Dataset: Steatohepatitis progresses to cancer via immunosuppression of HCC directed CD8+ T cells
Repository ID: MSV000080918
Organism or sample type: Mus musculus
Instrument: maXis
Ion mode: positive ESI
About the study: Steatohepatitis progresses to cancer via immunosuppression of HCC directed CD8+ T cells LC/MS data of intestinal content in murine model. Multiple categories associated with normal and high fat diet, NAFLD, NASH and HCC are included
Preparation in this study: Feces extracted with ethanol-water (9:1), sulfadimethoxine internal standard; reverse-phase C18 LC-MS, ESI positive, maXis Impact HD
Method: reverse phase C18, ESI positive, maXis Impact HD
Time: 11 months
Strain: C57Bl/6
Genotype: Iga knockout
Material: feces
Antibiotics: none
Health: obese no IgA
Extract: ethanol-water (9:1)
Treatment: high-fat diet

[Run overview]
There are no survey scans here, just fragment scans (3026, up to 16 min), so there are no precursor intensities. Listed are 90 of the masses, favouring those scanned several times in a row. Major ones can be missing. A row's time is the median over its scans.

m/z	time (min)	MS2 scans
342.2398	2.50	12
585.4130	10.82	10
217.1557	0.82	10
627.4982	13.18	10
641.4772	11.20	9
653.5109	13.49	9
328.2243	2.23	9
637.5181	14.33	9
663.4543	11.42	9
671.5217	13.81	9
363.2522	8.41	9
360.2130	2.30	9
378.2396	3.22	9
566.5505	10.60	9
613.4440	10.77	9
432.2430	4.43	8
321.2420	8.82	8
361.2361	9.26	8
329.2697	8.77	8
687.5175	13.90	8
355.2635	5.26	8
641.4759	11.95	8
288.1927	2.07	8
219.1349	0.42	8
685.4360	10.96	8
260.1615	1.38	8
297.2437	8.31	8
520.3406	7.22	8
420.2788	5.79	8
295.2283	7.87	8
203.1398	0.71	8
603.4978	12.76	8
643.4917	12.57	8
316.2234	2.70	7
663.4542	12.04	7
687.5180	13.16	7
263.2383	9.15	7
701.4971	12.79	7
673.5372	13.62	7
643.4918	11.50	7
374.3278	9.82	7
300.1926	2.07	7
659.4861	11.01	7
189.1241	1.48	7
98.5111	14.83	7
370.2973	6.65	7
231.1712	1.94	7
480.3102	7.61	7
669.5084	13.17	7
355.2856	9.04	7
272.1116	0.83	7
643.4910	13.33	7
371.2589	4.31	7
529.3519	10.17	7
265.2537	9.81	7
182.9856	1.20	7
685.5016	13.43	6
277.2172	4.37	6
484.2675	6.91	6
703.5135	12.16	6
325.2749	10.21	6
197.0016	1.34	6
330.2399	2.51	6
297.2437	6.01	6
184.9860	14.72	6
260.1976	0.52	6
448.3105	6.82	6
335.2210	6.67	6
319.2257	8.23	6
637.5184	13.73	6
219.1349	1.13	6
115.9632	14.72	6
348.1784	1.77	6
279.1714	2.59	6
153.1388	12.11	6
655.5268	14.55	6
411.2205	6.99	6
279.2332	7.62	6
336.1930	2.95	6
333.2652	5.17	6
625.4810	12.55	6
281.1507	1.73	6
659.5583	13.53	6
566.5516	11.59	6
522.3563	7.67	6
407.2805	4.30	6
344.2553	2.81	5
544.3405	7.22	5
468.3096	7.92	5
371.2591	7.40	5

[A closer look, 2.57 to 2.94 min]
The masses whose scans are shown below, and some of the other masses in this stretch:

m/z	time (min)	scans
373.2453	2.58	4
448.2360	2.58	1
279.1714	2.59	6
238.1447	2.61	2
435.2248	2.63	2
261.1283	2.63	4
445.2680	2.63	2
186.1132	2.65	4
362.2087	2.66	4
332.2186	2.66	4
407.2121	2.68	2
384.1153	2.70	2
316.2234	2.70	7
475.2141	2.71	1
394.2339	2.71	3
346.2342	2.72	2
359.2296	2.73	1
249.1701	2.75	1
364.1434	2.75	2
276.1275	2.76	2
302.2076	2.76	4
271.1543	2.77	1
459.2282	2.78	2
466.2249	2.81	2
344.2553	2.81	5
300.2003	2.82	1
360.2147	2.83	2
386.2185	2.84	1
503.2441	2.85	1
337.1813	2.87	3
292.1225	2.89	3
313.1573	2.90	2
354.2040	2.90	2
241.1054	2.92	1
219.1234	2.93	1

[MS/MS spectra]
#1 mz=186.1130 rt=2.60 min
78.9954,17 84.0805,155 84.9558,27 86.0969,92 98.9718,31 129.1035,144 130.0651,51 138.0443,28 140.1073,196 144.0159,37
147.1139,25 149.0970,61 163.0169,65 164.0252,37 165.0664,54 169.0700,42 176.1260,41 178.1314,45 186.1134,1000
Ion C9H16NO3+, likely [M+H]+ of C9H15NO3; structure open.

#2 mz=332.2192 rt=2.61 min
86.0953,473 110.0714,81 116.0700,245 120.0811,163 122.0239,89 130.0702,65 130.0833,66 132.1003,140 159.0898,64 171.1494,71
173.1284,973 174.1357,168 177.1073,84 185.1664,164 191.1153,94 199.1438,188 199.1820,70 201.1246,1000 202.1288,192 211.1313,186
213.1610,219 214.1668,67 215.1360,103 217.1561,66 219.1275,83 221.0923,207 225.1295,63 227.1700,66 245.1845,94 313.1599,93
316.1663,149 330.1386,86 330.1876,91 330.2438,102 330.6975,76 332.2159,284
Ion C15H30N3O5+, likely [M+H]+ of C15H29N3O5; structure open. A better scan would help confirm this.
Peaks:
86.0953 C5H12N+
110.0714 C5H8N3+
116.0700 C5H10NO2+
120.0811 C8H10N+
122.0239 C6H4NO2+
171.1494 C9H19N2O+
173.1284 C8H17N2O2+
199.1438 C10H19N2O2+
201.1246 C9H17N2O3+
211.1313 C10H17N3O2+•
213.1610 C11H21N2O2+
217.1561 C10H21N2O3+
245.1845 C12H25N2O3+ (C3H5NO2 lost)
332.2159 precursor

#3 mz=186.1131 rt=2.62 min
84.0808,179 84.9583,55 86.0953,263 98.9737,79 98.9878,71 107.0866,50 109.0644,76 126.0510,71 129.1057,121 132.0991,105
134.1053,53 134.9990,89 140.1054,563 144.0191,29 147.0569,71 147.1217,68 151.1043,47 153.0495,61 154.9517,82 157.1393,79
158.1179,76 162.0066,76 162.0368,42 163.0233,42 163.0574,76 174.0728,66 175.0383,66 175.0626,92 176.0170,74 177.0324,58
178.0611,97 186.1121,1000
Ion C9H16NO3+, likely [M+H]+ of C9H15NO3; structure open.

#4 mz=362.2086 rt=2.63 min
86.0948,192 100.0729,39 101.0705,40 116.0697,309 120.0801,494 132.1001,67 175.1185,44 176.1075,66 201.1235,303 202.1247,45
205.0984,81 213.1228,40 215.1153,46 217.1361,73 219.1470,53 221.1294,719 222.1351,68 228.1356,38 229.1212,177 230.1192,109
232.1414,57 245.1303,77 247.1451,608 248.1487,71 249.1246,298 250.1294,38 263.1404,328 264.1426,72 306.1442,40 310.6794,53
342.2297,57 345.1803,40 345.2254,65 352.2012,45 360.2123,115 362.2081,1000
Ion C19H28N3O4+, likely [M+H]+ of C19H27N3O4; structure open. Likely class: Carboxylic acids and derivatives.
Peaks:
101.0705 C4H9N2O+
116.0697 C5H10NO2+
120.0801 C8H10N+
176.1075 C11H14NO+
201.1235 C9H17N2O3+
205.0984 C11H13N2O2+
213.1228 C10H17N2O3+
221.1294 C12H17N2O2+
230.1192 C14H16NO2+
247.1451 C14H19N2O2+
249.1246 C13H17N2O3+
263.1404 C14H19N2O3+ (C5H9NO lost)
306.1442 C15H20N3O4+ (C4H8 lost)
345.1803 C19H25N2O4+ (NH3 lost)
362.2081 precursor

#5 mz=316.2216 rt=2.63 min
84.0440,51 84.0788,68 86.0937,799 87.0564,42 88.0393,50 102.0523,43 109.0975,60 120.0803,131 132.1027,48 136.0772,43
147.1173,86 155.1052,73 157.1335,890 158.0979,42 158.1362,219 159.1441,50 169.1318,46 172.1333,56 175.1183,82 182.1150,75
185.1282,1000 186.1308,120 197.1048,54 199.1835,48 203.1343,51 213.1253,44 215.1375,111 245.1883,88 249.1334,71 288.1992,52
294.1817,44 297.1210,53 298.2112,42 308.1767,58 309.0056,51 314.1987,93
By mass alone: 84.0440 C4H6NO+.

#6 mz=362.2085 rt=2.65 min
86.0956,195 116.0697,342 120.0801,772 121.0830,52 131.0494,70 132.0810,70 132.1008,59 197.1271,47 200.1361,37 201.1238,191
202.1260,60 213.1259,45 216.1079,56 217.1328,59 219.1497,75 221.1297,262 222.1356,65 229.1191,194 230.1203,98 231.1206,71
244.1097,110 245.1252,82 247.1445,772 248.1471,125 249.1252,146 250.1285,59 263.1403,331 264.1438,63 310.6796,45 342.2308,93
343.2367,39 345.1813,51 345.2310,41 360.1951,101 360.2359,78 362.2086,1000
Ion C19H28N3O4+, likely [M+H]+ of C19H27N3O4; structure open. Likely class: Carboxylic acids and derivatives.
Peaks:
86.0956 C5H12N+
116.0697 C5H10NO2+
120.0801 C8H10N+
131.0494 C9H7O+
132.0810 C9H10N+
197.1271 C10H17N2O2+
201.1238 C9H17N2O3+
217.1328 C13H17N2O+
219.1497 C13H19N2O+
221.1297 C12H17N2O2+
229.1191 C10H17N2O4+
247.1445 C14H19N2O2+
249.1252 C13H17N2O3+
263.1403 C14H19N2O3+ (C5H9NO lost)
345.1813 C19H25N2O4+ (NH3 lost)
362.2086 precursor

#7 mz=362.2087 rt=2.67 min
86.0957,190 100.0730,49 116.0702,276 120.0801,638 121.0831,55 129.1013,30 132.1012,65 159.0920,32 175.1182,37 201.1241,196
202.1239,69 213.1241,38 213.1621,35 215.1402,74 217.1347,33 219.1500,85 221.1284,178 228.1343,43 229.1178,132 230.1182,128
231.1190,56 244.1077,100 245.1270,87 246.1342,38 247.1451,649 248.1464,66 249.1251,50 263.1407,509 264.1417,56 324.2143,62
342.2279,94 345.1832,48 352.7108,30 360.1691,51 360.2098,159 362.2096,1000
Ion C19H28N3O4+, likely [M+H]+ of C19H27N3O4; structure open. Likely class: Carboxylic acids and derivatives.
Peaks:
86.0957 C5H12N+
116.0702 C5H10NO2+
120.0801 C8H10N+
129.1013 C6H13N2O+
132.1012 C6H14NO2+
159.0920 C10H11N2+
201.1241 C9H17N2O3+
202.1239 C13H16NO+
213.1241 C10H17N2O3+
215.1402 C10H19N2O3+
217.1347 C13H17N2O+
219.1500 C13H19N2O+
221.1284 C12H17N2O2+
228.1343 C10H18N3O3+
229.1178 C10H17N2O4+
230.1182 C14H16NO2+
244.1077 C13H14N3O2+
245.1270 C14H17N2O2+
247.1451 C14H19N2O2+
249.1251 C13H17N2O3+
263.1407 C14H19N2O3+ (C5H9NO lost)
345.1832 C19H25N2O4+ (NH3 lost)
362.2096 precursor

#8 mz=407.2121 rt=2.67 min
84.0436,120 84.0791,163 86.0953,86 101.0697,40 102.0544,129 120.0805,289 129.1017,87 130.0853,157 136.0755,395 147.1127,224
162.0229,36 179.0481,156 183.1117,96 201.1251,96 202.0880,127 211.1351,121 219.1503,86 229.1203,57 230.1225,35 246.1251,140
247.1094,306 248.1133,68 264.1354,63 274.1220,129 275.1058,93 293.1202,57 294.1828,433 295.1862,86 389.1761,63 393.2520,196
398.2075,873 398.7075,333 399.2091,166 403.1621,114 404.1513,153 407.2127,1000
By mass alone: 147.1127 C6H15N2O2+, 120.0805 C8H10N+, 102.0544 C4H8NO2+, 86.0953 C5H12N+.

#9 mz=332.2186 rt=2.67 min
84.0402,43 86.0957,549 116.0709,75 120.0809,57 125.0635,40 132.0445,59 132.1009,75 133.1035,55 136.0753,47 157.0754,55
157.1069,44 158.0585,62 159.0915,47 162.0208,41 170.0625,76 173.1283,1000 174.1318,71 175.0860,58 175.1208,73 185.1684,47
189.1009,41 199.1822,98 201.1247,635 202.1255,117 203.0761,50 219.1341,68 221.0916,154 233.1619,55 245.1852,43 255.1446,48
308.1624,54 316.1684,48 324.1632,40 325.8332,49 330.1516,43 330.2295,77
Ion C15H30N3O5+, likely [M+H]+ of C15H29N3O5; structure open. Likely class: Carboxylic acids and derivatives.
Structure candidates for C15H29N3O5 [M+H]+, most likely first:
Ser-Leu-Leu, CC(C)CC(NC(=O)C(CC(C)C)NC(=O)C(N)CO)C(=O)O: 0.23
Ser-Leu-Ile, CCC(C)C(NC(=O)C(CC(C)C)NC(=O)C(N)CO)C(=O)O: 0.09
Ser-Ile-Leu, CCC(C)C(NC(=O)C(N)CO)C(=O)NC(CC(C)C)C(=O)O: 0.07
Ser-Ile-Ile, CCC(C)C(NC(=O)C(NC(=O)C(N)CO)C(C)CC)C(=O)O: 0.05
none of these: 0.56
Peaks:
86.0957 C5H12N+
116.0709 C5H10NO2+
120.0809 C8H10N+
132.0445 C8H6NO+
132.1009 C6H14NO2+
136.0753 C8H10NO+
157.0754 C10H9N2+
159.0915 C10H11N2+
173.1283 C8H17N2O2+
175.0860 C10H11N2O+
201.1247 C9H17N2O3+
219.1341 C9H19N2O4+
245.1852 C12H25N2O3+ (C3H5NO2 lost)

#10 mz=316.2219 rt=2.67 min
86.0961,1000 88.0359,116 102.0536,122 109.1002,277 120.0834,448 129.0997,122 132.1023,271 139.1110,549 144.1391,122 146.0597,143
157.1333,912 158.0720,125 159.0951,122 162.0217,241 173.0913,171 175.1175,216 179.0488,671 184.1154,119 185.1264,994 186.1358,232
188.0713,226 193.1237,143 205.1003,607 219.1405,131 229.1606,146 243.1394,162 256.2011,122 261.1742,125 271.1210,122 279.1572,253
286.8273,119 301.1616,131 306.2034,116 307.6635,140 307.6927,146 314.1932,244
Best ion formula, uncertain: C15H30N3O4+. A better scan would help confirm this.

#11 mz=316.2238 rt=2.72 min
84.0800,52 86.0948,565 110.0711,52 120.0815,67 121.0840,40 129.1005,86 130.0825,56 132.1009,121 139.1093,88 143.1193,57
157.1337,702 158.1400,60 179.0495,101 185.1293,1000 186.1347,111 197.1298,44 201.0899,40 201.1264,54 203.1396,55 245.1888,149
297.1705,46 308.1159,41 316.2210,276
Ion C15H30N3O4+, likely [M+H]+ of C15H29N3O4; structure open.
Peaks:
84.0800 C5H10N+
110.0711 C5H8N3+
120.0815 C8H10N+
132.1009 C6H14NO2+
157.1337 C8H17N2O+
185.1293 C9H17N2O2+
197.1298 C10H17N2O2+
203.1396 C9H19N2O3+
245.1888 C15H23N3+•
316.2210 precursor

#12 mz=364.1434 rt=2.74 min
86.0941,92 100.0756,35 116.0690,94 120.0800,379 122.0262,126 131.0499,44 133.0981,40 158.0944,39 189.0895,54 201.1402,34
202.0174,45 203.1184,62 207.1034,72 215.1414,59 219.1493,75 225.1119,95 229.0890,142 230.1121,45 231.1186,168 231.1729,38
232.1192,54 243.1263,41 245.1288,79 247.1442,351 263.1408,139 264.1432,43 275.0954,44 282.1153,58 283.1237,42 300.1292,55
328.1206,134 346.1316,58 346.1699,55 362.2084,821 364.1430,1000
Best ion formula, uncertain: C18H23ClN3O3+. This spectrum alone may not be enough to confirm it.

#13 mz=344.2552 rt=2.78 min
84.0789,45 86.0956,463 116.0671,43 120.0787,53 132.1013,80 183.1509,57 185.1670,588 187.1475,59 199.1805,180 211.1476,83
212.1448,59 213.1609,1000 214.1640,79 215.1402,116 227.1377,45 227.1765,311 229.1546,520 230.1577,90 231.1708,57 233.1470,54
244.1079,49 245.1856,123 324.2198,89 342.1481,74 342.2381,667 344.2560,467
Ion C17H34N3O4+, likely [M+H]+ of C17H33N3O4; structure open.
Peaks:
86.0956 C5H12N+
132.1013 C6H14NO2+
187.1475 C14H19+
199.1805 C11H23N2O+
211.1476 C16H19+
212.1448 C15H18N+
213.1609 C11H21N2O2+
215.1402 C10H19N2O3+
227.1377 C11H19N2O3+
227.1765 C12H23N2O2+
229.1546 C11H21N2O3+
231.1708 C11H23N2O3+
245.1856 C12H25N2O3+ (C5H9NO lost)
344.2560 precursor

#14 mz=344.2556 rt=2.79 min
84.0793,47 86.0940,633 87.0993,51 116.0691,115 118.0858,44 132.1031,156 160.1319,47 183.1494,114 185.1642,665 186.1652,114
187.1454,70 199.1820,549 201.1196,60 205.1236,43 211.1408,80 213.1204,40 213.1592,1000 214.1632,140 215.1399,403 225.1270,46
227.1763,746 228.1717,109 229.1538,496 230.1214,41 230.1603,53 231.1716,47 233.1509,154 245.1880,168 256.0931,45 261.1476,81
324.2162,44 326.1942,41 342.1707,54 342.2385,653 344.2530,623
Ion C17H34N3O4+, likely [M+H]+ of C17H33N3O4; structure open.
Peaks:
118.0858 C5H12NO2+
183.1494 C10H19N2O+
185.1642 C10H21N2O+
187.1454 C9H19N2O2+
213.1592 C11H21N2O2+
215.1399 C10H19N2O3+
227.1763 C12H23N2O2+
228.1717 C11H22N3O2+
229.1538 C11H21N2O3+
231.1716 C11H23N2O3+
233.1509 C10H21N2O4+
245.1880 C15H23N3+•
344.2530 precursor

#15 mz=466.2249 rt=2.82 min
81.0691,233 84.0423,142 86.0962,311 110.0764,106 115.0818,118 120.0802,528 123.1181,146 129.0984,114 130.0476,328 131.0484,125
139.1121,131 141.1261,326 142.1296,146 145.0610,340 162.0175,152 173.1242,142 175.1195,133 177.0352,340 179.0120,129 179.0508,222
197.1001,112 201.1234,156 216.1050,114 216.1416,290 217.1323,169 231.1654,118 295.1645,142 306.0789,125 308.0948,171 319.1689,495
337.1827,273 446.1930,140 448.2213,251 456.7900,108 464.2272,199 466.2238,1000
Mass differences fit C5H7NO3 to 337.1827. By mass alone: 120.0802 C8H10N+, 86.0962 C5H12N+.

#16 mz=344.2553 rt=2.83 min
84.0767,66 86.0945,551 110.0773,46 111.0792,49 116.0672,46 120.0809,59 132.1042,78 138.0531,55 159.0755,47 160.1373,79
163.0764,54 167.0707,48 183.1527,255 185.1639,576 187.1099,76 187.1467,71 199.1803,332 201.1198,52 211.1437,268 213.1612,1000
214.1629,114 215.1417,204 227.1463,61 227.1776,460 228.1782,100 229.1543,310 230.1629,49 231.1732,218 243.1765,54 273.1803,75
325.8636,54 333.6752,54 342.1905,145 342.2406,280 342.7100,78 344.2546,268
Ion C17H34N3O4+, likely [M+H]+ of C17H33N3O4; structure open.
Peaks:
120.0809 C8H10N+
159.0755 C6H11N2O3+
163.0764 C10H11O2+
167.0707 C9H11O3+
185.1639 C10H21N2O+
199.1803 C11H23N2O+
211.1437 C11H19N2O2+
213.1612 C11H21N2O2+
215.1417 C15H19O+
229.1543 C11H21N2O3+
273.1803 C13H25N2O4+ (C4H9N lost)
344.2546 precursor

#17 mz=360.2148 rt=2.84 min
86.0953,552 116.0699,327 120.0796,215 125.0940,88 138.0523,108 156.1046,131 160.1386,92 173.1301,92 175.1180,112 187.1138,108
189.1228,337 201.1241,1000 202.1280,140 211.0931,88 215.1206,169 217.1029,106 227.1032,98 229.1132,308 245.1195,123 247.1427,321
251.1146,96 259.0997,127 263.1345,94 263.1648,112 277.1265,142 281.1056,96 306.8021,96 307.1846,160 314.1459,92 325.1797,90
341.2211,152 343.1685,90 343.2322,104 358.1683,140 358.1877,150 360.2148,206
Ion formula C16H30N3O6+; adduct and structure open. A better scan would help confirm this.

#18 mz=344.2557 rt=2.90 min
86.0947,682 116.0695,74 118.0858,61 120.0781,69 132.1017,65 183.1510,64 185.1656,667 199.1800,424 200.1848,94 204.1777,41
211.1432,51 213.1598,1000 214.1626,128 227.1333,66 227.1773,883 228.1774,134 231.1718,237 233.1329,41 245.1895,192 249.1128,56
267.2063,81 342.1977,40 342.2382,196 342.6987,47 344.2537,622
Tentatively Ile-Val-Leu, CCC(C)C(N)C(=O)NC(C(=O)NC(CC(C)C)C(=O)O)C(C)C or a related isomer (C17H33N3O4, [M+H]+). Likely class: Polypeptides.
Peaks:
118.0858 C5H12NO2+
132.1017 C6H14NO2+
185.1656 C10H21N2O+
199.1800 C11H23N2O+
211.1432 C11H19N2O2+
213.1598 C11H21N2O2+
231.1718 C11H23N2O3+
245.1895 C15H23N3+•
267.2063 C15H27N2O2+ (C2H7NO2 lost)
344.2537 precursor

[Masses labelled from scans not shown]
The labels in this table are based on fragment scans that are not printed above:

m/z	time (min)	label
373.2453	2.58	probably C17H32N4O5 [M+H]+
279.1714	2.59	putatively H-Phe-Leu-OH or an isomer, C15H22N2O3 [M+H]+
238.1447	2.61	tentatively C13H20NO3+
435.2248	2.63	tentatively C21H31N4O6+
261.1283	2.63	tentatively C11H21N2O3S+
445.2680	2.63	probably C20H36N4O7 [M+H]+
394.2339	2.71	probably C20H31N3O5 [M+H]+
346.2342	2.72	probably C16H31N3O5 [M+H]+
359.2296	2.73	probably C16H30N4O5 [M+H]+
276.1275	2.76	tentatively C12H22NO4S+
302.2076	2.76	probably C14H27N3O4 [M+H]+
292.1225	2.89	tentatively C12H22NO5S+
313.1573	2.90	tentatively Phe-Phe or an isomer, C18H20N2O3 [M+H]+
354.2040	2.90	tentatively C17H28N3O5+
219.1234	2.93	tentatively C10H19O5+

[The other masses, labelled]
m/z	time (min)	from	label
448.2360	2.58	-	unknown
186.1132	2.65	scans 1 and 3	probably C9H15NO3 [M+H]+
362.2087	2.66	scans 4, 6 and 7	probably C19H27N3O4 [M+H]+
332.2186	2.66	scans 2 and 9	probably C15H29N3O5 [M+H]+
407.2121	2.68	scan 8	unknown
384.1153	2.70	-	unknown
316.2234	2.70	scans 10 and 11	probably C15H29N3O4 [M+H]+
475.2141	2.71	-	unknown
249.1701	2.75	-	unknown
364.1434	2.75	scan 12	tentatively C18H23ClN3O3+
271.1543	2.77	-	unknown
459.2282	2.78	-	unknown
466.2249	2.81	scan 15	unknown
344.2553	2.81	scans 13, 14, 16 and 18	tentatively Ile-Val-Leu or an isomer, C17H33N3O4 [M+H]+
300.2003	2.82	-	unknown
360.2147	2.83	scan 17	probably C16H30N3O6+
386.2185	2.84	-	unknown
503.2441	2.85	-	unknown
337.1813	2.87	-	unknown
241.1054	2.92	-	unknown